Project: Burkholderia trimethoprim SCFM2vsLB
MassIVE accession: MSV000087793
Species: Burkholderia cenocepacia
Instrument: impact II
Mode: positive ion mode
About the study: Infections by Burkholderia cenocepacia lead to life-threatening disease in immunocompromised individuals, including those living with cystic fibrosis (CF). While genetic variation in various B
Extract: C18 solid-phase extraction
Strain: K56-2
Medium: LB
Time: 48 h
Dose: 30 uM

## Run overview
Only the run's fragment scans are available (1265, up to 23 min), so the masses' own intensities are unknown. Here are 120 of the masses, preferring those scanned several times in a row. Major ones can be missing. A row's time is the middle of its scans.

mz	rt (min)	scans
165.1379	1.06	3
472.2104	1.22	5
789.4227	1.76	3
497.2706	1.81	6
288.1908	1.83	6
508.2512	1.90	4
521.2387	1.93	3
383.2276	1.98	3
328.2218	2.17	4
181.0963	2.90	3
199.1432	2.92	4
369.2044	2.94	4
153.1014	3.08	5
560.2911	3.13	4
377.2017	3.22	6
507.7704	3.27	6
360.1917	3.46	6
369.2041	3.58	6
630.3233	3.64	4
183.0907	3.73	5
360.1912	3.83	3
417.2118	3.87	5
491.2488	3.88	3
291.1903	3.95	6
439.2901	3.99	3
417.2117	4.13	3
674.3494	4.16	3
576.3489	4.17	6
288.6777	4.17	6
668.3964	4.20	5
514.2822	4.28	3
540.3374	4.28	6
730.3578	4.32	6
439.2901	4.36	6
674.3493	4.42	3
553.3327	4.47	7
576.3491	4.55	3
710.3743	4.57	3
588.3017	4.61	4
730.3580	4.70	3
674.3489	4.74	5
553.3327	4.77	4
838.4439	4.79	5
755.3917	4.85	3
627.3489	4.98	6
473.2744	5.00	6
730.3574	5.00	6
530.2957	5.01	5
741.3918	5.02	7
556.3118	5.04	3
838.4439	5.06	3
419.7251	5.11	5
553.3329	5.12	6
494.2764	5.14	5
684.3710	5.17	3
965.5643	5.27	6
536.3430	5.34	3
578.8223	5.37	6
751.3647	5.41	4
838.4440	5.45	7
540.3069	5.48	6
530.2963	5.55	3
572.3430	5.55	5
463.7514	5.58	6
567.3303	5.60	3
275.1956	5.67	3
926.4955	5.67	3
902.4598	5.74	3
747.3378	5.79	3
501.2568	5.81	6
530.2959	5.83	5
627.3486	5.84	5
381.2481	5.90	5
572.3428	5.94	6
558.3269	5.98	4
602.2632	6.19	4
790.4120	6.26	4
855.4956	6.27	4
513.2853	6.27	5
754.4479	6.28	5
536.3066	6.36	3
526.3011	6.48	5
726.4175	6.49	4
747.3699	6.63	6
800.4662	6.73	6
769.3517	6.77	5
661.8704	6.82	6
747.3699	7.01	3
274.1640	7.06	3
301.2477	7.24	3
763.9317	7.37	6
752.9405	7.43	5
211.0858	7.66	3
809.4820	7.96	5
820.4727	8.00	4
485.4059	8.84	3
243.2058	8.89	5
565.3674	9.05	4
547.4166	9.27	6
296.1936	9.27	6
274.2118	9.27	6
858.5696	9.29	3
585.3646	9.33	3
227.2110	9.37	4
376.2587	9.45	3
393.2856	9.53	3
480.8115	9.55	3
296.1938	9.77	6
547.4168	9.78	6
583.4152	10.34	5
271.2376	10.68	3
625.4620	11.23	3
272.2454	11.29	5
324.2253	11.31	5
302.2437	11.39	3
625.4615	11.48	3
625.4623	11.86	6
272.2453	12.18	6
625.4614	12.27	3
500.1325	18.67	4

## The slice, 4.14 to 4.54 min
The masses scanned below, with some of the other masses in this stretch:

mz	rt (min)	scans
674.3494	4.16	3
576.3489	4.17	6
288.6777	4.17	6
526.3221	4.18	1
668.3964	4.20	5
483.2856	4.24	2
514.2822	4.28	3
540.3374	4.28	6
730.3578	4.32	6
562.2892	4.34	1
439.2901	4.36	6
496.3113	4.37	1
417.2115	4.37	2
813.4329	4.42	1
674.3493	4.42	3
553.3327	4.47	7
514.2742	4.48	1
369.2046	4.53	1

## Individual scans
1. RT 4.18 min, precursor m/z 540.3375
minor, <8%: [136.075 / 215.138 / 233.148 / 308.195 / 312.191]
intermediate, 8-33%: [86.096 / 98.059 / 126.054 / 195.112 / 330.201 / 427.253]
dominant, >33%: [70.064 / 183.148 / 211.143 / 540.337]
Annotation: Tentatively CCC(C)C(N)C(=O)N1CCCC1C(=O)N1CCCC1C(=O)NC(CC(C)C)C(=O)NC(C(=O)O)C(C)O or a related isomer (C26H45N5O7, [M+H]+). (p = 0.52).
Ranked candidates for C26H45N5O7 [M+H]+: 0.28 CCC(C)C(N)C(=O)N1CCCC1C(=O)N1CCCC1C(=O)NC(CC(C)C)C(=O)NC(C(=O)O)C(C)O; 0.03 CCC(C)C(N)C(=O)N1CCCC1C(=O)N1CCCC1C(=O)NC(C(=O)NC(C(=O)O)C(C)O)C(C)CC (in silico); 0.03 CC(C)CC(N)C(=O)N1CCCC1C(=O)N1CCCC1C(=O)NC(CC(C)C)C(=O)NC(C(=O)O)C(C)O (in silico); 0.66 something else
Annotated peaks: 70.064 C4H8N+; 86.096 C5H12N+; 98.059 C5H8NO+; 126.054 C6H8NO2+; 136.075 C8H10NO+; 183.148 C10H19N2O+; 195.112 C10H15N2O2+; 211.143 C11H19N2O2+; 215.138 C10H19N2O3+; 233.148 C10H21N2O4+; 312.191 C15H26N3O4+; 540.337 C26H46N5O7+ precursor

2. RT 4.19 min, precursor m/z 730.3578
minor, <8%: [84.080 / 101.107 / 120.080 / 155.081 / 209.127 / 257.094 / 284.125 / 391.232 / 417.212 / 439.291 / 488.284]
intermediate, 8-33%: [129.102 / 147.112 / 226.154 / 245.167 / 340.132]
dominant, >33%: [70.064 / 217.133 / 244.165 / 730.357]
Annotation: C35H52N7O8S+; most likely C35H51N7O8S as [M+H]+. No structure assigned. (p = 0.98).
Annotated peaks: 70.064 C4H8N+; 84.080 C5H10N+; 129.102 C6H13N2O+; 147.112 C6H15N2O2+; 155.081 C7H11N2O2+; 217.133 C13H17N2O+; 226.154 C11H20N3O2+; 244.165 C11H22N3O3+; 730.357 C35H52N7O8S+ precursor

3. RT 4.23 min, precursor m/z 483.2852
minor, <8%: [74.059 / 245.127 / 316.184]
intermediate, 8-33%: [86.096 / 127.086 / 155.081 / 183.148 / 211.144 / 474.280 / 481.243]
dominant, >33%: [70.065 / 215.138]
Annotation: Small ions: 86.096 C5H12N+, 70.065 C4H8N+. Commonly read as 70.065 (proline immonium), though other structures fit. Ranked ion formulas (unconfirmed): C28H39N2O5+ 0.11. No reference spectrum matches.

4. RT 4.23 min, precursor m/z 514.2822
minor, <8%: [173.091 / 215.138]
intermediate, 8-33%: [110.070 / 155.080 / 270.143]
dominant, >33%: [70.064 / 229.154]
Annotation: Composition C23H40N5O8+; not identified further. This scan alone may not settle the call. (p = 0.96).
Annotated peaks: 70.064 C4H8N+; 110.070 C5H8N3+; 155.080 C7H11N2O2+; 173.091 C7H13N2O3+; 215.138 C10H19N2O3+; 229.154 C11H21N2O3+; 270.143 C12H20N3O4+

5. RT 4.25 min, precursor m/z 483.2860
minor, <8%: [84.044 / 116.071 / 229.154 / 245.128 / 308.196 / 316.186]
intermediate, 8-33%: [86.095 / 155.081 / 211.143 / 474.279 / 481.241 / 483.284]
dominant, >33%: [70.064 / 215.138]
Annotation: Small ions: 86.095 C5H12N+, 70.064 C4H8N+. Commonly read as 86.095 (leucine or isoleucine immonium), 70.064 (proline immonium), though other structures fit. Ranked ion formulas (unconfirmed): C28H39N2O5+ 0.11. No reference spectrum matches.

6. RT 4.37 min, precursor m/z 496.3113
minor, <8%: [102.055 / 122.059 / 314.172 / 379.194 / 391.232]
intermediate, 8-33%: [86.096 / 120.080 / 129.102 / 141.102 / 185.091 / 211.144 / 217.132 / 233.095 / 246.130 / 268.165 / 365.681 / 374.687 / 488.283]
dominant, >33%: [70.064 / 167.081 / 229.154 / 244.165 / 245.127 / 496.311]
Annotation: C24H42N5O6+; most likely C24H41N5O6 as [M+H]+. No structure assigned. (p = 0.78).
Annotated peaks: 70.064 C4H8N+; 86.096 C5H12N+; 102.055 C4H8NO2+; 120.080 C8H10N+; 129.102 C6H13N2O+; 141.102 C7H13N2O+; 167.081 C8H11N2O2+; 185.091 C8H13N2O3+; 211.144 C11H19N2O2+; 217.132 C13H17N2O+; 229.154 C11H21N2O3+; 233.095 C17H13O+; 244.165 C11H22N3O3+; 245.127 C14H17N2O2+; 314.172 C14H24N3O5+; 379.194 C18H27N4O5+; 391.232 C20H31N4O4+; 496.311 C24H42N5O6+ precursor

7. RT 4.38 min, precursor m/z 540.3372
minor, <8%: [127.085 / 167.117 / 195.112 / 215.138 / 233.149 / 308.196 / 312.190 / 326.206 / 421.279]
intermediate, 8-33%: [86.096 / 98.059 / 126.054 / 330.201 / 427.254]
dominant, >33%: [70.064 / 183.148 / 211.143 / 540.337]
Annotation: Tentatively CCC(C)C(N)C(=O)N1CCCC1C(=O)N1CCCC1C(=O)NC(CC(C)C)C(=O)NC(C(=O)O)C(C)O or a related isomer (C26H45N5O7, [M+H]+). (p = 0.52).
Ranked candidates for C26H45N5O7 [M+H]+: 0.28 CCC(C)C(N)C(=O)N1CCCC1C(=O)N1CCCC1C(=O)NC(CC(C)C)C(=O)NC(C(=O)O)C(C)O; 0.03 CCC(C)C(N)C(=O)N1CCCC1C(=O)N1CCCC1C(=O)NC(C(=O)NC(C(=O)O)C(C)O)C(C)CC (in silico); 0.03 CC(C)CC(N)C(=O)N1CCCC1C(=O)N1CCCC1C(=O)NC(CC(C)C)C(=O)NC(C(=O)O)C(C)O (in silico); 0.66 something else
Annotated peaks: 70.064 C4H8N+; 86.096 C5H12N+; 98.059 C5H8NO+; 126.054 C6H8NO2+; 167.117 C9H15N2O+; 183.148 C10H19N2O+; 195.112 C10H15N2O2+; 211.143 C11H19N2O2+; 215.138 C10H19N2O3+; 233.149 C10H21N2O4+; 308.196 C16H26N3O3+; 312.190 C15H26N3O4+; 326.206 C16H28N3O4+; 421.279 C22H37N4O4+; 540.337 C26H46N5O7+ precursor

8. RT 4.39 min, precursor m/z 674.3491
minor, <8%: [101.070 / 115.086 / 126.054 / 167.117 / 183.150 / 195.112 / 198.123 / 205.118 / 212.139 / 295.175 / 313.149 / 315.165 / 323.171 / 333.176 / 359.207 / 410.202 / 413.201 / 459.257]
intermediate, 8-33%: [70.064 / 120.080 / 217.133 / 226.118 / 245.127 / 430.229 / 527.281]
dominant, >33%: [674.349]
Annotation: [M+H]+ of C32H47N7O9; probably CC(C)C(NC(=O)C(CO)NC(=O)C(CCC(N)=O)NC(=O)C1CCCN1C(=O)C1CCCN1C(=O)C(N)Cc1ccccc1)C(=O)O or a near isomer. (p = 0.76).
Annotated peaks: 70.064 C4H8N+; 101.070 C4H9N2O+; 115.086 C5H11N2O+; 120.080 C8H10N+; 126.054 C6H8NO2+; 167.117 C9H15N2O+; 195.112 C10H15N2O2+; 198.123 C9H16N3O2+; 217.133 C13H17N2O+; 226.118 C10H16N3O3+; 245.127 C14H17N2O2+; 674.349 C32H48N7O9+ precursor

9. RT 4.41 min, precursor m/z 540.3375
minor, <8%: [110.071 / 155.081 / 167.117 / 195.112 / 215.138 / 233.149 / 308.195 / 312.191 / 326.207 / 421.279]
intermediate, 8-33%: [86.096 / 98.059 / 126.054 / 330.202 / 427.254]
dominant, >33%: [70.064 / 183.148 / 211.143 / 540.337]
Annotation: Tentatively CCC(C)C(N)C(=O)N1CCCC1C(=O)N1CCCC1C(=O)NC(CC(C)C)C(=O)NC(C(=O)O)C(C)O or a related isomer (C26H45N5O7, [M+H]+). (p = 0.52). Likely class: Polypeptides.
Ranked candidates for C26H45N5O7 [M+H]+: 0.28 CCC(C)C(N)C(=O)N1CCCC1C(=O)N1CCCC1C(=O)NC(CC(C)C)C(=O)NC(C(=O)O)C(C)O; 0.03 CCC(C)C(N)C(=O)N1CCCC1C(=O)N1CCCC1C(=O)NC(C(=O)NC(C(=O)O)C(C)O)C(C)CC (in silico); 0.03 CC(C)CC(N)C(=O)N1CCCC1C(=O)N1CCCC1C(=O)NC(CC(C)C)C(=O)NC(C(=O)O)C(C)O (in silico); 0.66 something else
Annotated peaks: 70.064 C4H8N+; 86.096 C5H12N+; 98.059 C5H8NO+; 126.054 C6H8NO2+; 167.117 C9H15N2O+; 183.148 C10H19N2O+; 195.112 C10H15N2O2+; 211.143 C11H19N2O2+; 215.138 C10H19N2O3+; 233.149 C10H21N2O4+; 308.195 C16H26N3O3+; 312.191 C15H26N3O4+; 326.207 C16H28N3O4+; 421.279 C22H37N4O4+; 540.337 C26H46N5O7+ precursor

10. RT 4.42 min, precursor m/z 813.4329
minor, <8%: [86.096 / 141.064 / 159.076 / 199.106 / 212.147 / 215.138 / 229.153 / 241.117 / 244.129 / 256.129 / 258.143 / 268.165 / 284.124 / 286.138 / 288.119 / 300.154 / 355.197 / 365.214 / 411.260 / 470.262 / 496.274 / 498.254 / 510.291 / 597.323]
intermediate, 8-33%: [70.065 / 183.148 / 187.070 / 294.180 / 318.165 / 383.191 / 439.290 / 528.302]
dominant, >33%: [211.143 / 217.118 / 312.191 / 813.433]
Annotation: C36H61N8O13+; most likely C36H60N8O13 as [M+H]+. No structure assigned. (p = 0.94).
Annotated peaks: 70.065 C4H8N+; 159.076 C6H11N2O3+; 183.148 C10H19N2O+; 211.143 C11H19N2O2+; 215.138 C10H19N2O3+; 268.165 C13H22N3O3+; 294.180 C15H24N3O3+; 813.433 C36H61N8O13+ precursor

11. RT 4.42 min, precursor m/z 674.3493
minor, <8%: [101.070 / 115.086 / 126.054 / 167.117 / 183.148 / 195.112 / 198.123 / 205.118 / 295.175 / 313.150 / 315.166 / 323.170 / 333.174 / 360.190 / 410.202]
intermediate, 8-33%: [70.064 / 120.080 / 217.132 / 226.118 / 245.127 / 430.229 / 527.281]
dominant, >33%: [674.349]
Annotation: [M+H]+ of C32H47N7O9; probably CC(C)C(NC(=O)C(CO)NC(=O)C(CCC(N)=O)NC(=O)C1CCCN1C(=O)C1CCCN1C(=O)C(N)Cc1ccccc1)C(=O)O or a near isomer. (p = 0.76). Likely class: Polypeptides.
Annotated peaks: 70.064 C4H8N+; 101.070 C4H9N2O+; 115.086 C5H11N2O+; 120.080 C8H10N+; 126.054 C6H8NO2+; 167.117 C9H15N2O+; 195.112 C10H15N2O2+; 198.123 C9H16N3O2+; 217.132 C13H17N2O+; 226.118 C10H16N3O3+; 245.127 C14H17N2O2+; 674.349 C32H48N7O9+ precursor

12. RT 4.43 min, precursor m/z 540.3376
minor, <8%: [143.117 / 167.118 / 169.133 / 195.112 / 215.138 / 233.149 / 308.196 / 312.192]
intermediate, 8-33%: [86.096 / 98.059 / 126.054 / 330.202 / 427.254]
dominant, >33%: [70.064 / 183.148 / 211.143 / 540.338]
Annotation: Tentatively CCC(C)C(N)C(=O)N1CCCC1C(=O)N1CCCC1C(=O)NC(CC(C)C)C(=O)NC(C(=O)O)C(C)O or a related isomer (C26H45N5O7, [M+H]+). (p = 0.52).
Ranked candidates for C26H45N5O7 [M+H]+: 0.28 CCC(C)C(N)C(=O)N1CCCC1C(=O)N1CCCC1C(=O)NC(CC(C)C)C(=O)NC(C(=O)O)C(C)O; 0.03 CCC(C)C(N)C(=O)N1CCCC1C(=O)N1CCCC1C(=O)NC(C(=O)NC(C(=O)O)C(C)O)C(C)CC (in silico); 0.03 CC(C)CC(N)C(=O)N1CCCC1C(=O)N1CCCC1C(=O)NC(CC(C)C)C(=O)NC(C(=O)O)C(C)O (in silico); 0.66 something else
Annotated peaks: 70.064 C4H8N+; 86.096 C5H12N+; 98.059 C5H8NO+; 126.054 C6H8NO2+; 143.117 C7H15N2O+; 167.118 C9H15N2O+; 183.148 C10H19N2O+; 195.112 C10H15N2O2+; 211.143 C11H19N2O2+; 215.138 C10H19N2O3+; 233.149 C10H21N2O4+; 308.196 C16H26N3O3+; 312.192 C15H26N3O4+; 540.338 C26H46N5O7+ precursor

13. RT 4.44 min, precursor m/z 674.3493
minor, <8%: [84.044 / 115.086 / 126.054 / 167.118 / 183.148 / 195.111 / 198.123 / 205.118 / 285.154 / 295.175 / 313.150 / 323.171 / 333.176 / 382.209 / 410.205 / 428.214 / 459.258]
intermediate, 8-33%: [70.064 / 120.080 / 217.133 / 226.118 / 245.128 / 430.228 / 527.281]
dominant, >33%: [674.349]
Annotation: [M+H]+ of C32H47N7O9; probably CC(C)C(NC(=O)C(CO)NC(=O)C(CCC(N)=O)NC(=O)C1CCCN1C(=O)C1CCCN1C(=O)C(N)Cc1ccccc1)C(=O)O or a near isomer. (p = 0.76).
Annotated peaks: 70.064 C4H8N+; 115.086 C5H11N2O+; 120.080 C8H10N+; 126.054 C6H8NO2+; 167.118 C9H15N2O+; 195.111 C10H15N2O2+; 198.123 C9H16N3O2+; 217.133 C13H17N2O+; 226.118 C10H16N3O3+; 245.128 C14H17N2O2+; 674.349 C32H48N7O9+ precursor

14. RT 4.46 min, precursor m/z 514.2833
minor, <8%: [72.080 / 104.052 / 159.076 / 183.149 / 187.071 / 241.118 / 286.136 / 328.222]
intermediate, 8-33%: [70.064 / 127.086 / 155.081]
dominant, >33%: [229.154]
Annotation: C23H40N5O8+; most likely C23H39N5O8 as [M+H]+. No structure assigned. (p = 0.95).
Annotated peaks: 70.064 C4H8N+; 72.080 C4H10N+; 127.086 C6H11N2O+; 155.081 C7H11N2O2+; 159.076 C6H11N2O3+; 187.071 C7H11N2O4+; 229.154 C11H21N2O3+

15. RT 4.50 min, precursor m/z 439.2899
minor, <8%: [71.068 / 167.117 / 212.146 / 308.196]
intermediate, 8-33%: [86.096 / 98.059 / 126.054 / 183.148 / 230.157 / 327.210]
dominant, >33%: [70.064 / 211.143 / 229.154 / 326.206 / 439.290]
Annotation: C22H39N4O5+; most likely C22H38N4O5 as [M+H]+. No structure assigned. (p = 0.99). Likely class: Polypeptides.
Ranked candidates for C22H38N4O5 [M+H]+: 0.04 CC(C)CC(N)C(=O)N1CCCC1C(=O)N1CCCC1C(=O)NC(CC(C)C)C(=O)O; 0.04 CCC(C)C(NC(=O)C1CCCN1C(=O)C1CCCN1C(=O)C(N)CC(C)C)C(=O)O (in silico); 0.03 CCC(C)C(N)C(=O)N1CCCC1C(=O)N1CCCC1C(=O)NC(C(=O)O)C(C)CC (in silico); 0.03 CCC(C)C(N)C(=O)N1CCCC1C(=O)N1CCCC1C(=O)NC(CC(C)C)C(=O)O (in silico); 0.86 something else
Annotated peaks: 70.064 C4H8N+; 86.096 C5H12N+; 98.059 C5H8NO+; 126.054 C6H8NO2+; 183.148 C10H19N2O+; 211.143 C11H19N2O2+; 229.154 C11H21N2O3+; 439.290 C22H39N4O5+ precursor

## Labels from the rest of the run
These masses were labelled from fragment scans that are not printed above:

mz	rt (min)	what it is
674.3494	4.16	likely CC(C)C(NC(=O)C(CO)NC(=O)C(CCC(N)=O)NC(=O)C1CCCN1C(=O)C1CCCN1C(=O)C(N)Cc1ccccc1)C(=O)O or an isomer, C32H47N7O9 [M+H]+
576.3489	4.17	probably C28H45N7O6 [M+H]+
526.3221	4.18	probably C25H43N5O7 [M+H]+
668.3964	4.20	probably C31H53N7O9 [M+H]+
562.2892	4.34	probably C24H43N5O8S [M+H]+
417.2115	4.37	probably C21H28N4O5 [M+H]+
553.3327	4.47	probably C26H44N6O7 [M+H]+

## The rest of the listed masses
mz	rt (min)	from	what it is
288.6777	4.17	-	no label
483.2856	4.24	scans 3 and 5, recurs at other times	no label (perhaps background, or a peak's tail)
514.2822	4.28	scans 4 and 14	probably C23H39N5O8 [M+H]+
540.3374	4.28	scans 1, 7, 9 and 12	tentatively CCC(C)C(N)C(=O)N1CCCC1C(=O)N1CCCC1C(=O)NC(CC(C)C)C(=O)NC(C(=O)O)C(C)O or an isomer, C26H45N5O7 [M+H]+
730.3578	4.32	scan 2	probably C35H51N7O8S [M+H]+
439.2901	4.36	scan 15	probably C22H38N4O5 [M+H]+
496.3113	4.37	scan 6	probably C24H41N5O6 [M+H]+
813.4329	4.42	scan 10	probably C36H60N8O13 [M+H]+
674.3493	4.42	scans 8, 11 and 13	likely CC(C)C(NC(=O)C(CO)NC(=O)C(CCC(N)=O)NC(=O)C1CCCN1C(=O)C1CCCN1C(=O)C(N)Cc1ccccc1)C(=O)O or an isomer, C32H47N7O9 [M+H]+
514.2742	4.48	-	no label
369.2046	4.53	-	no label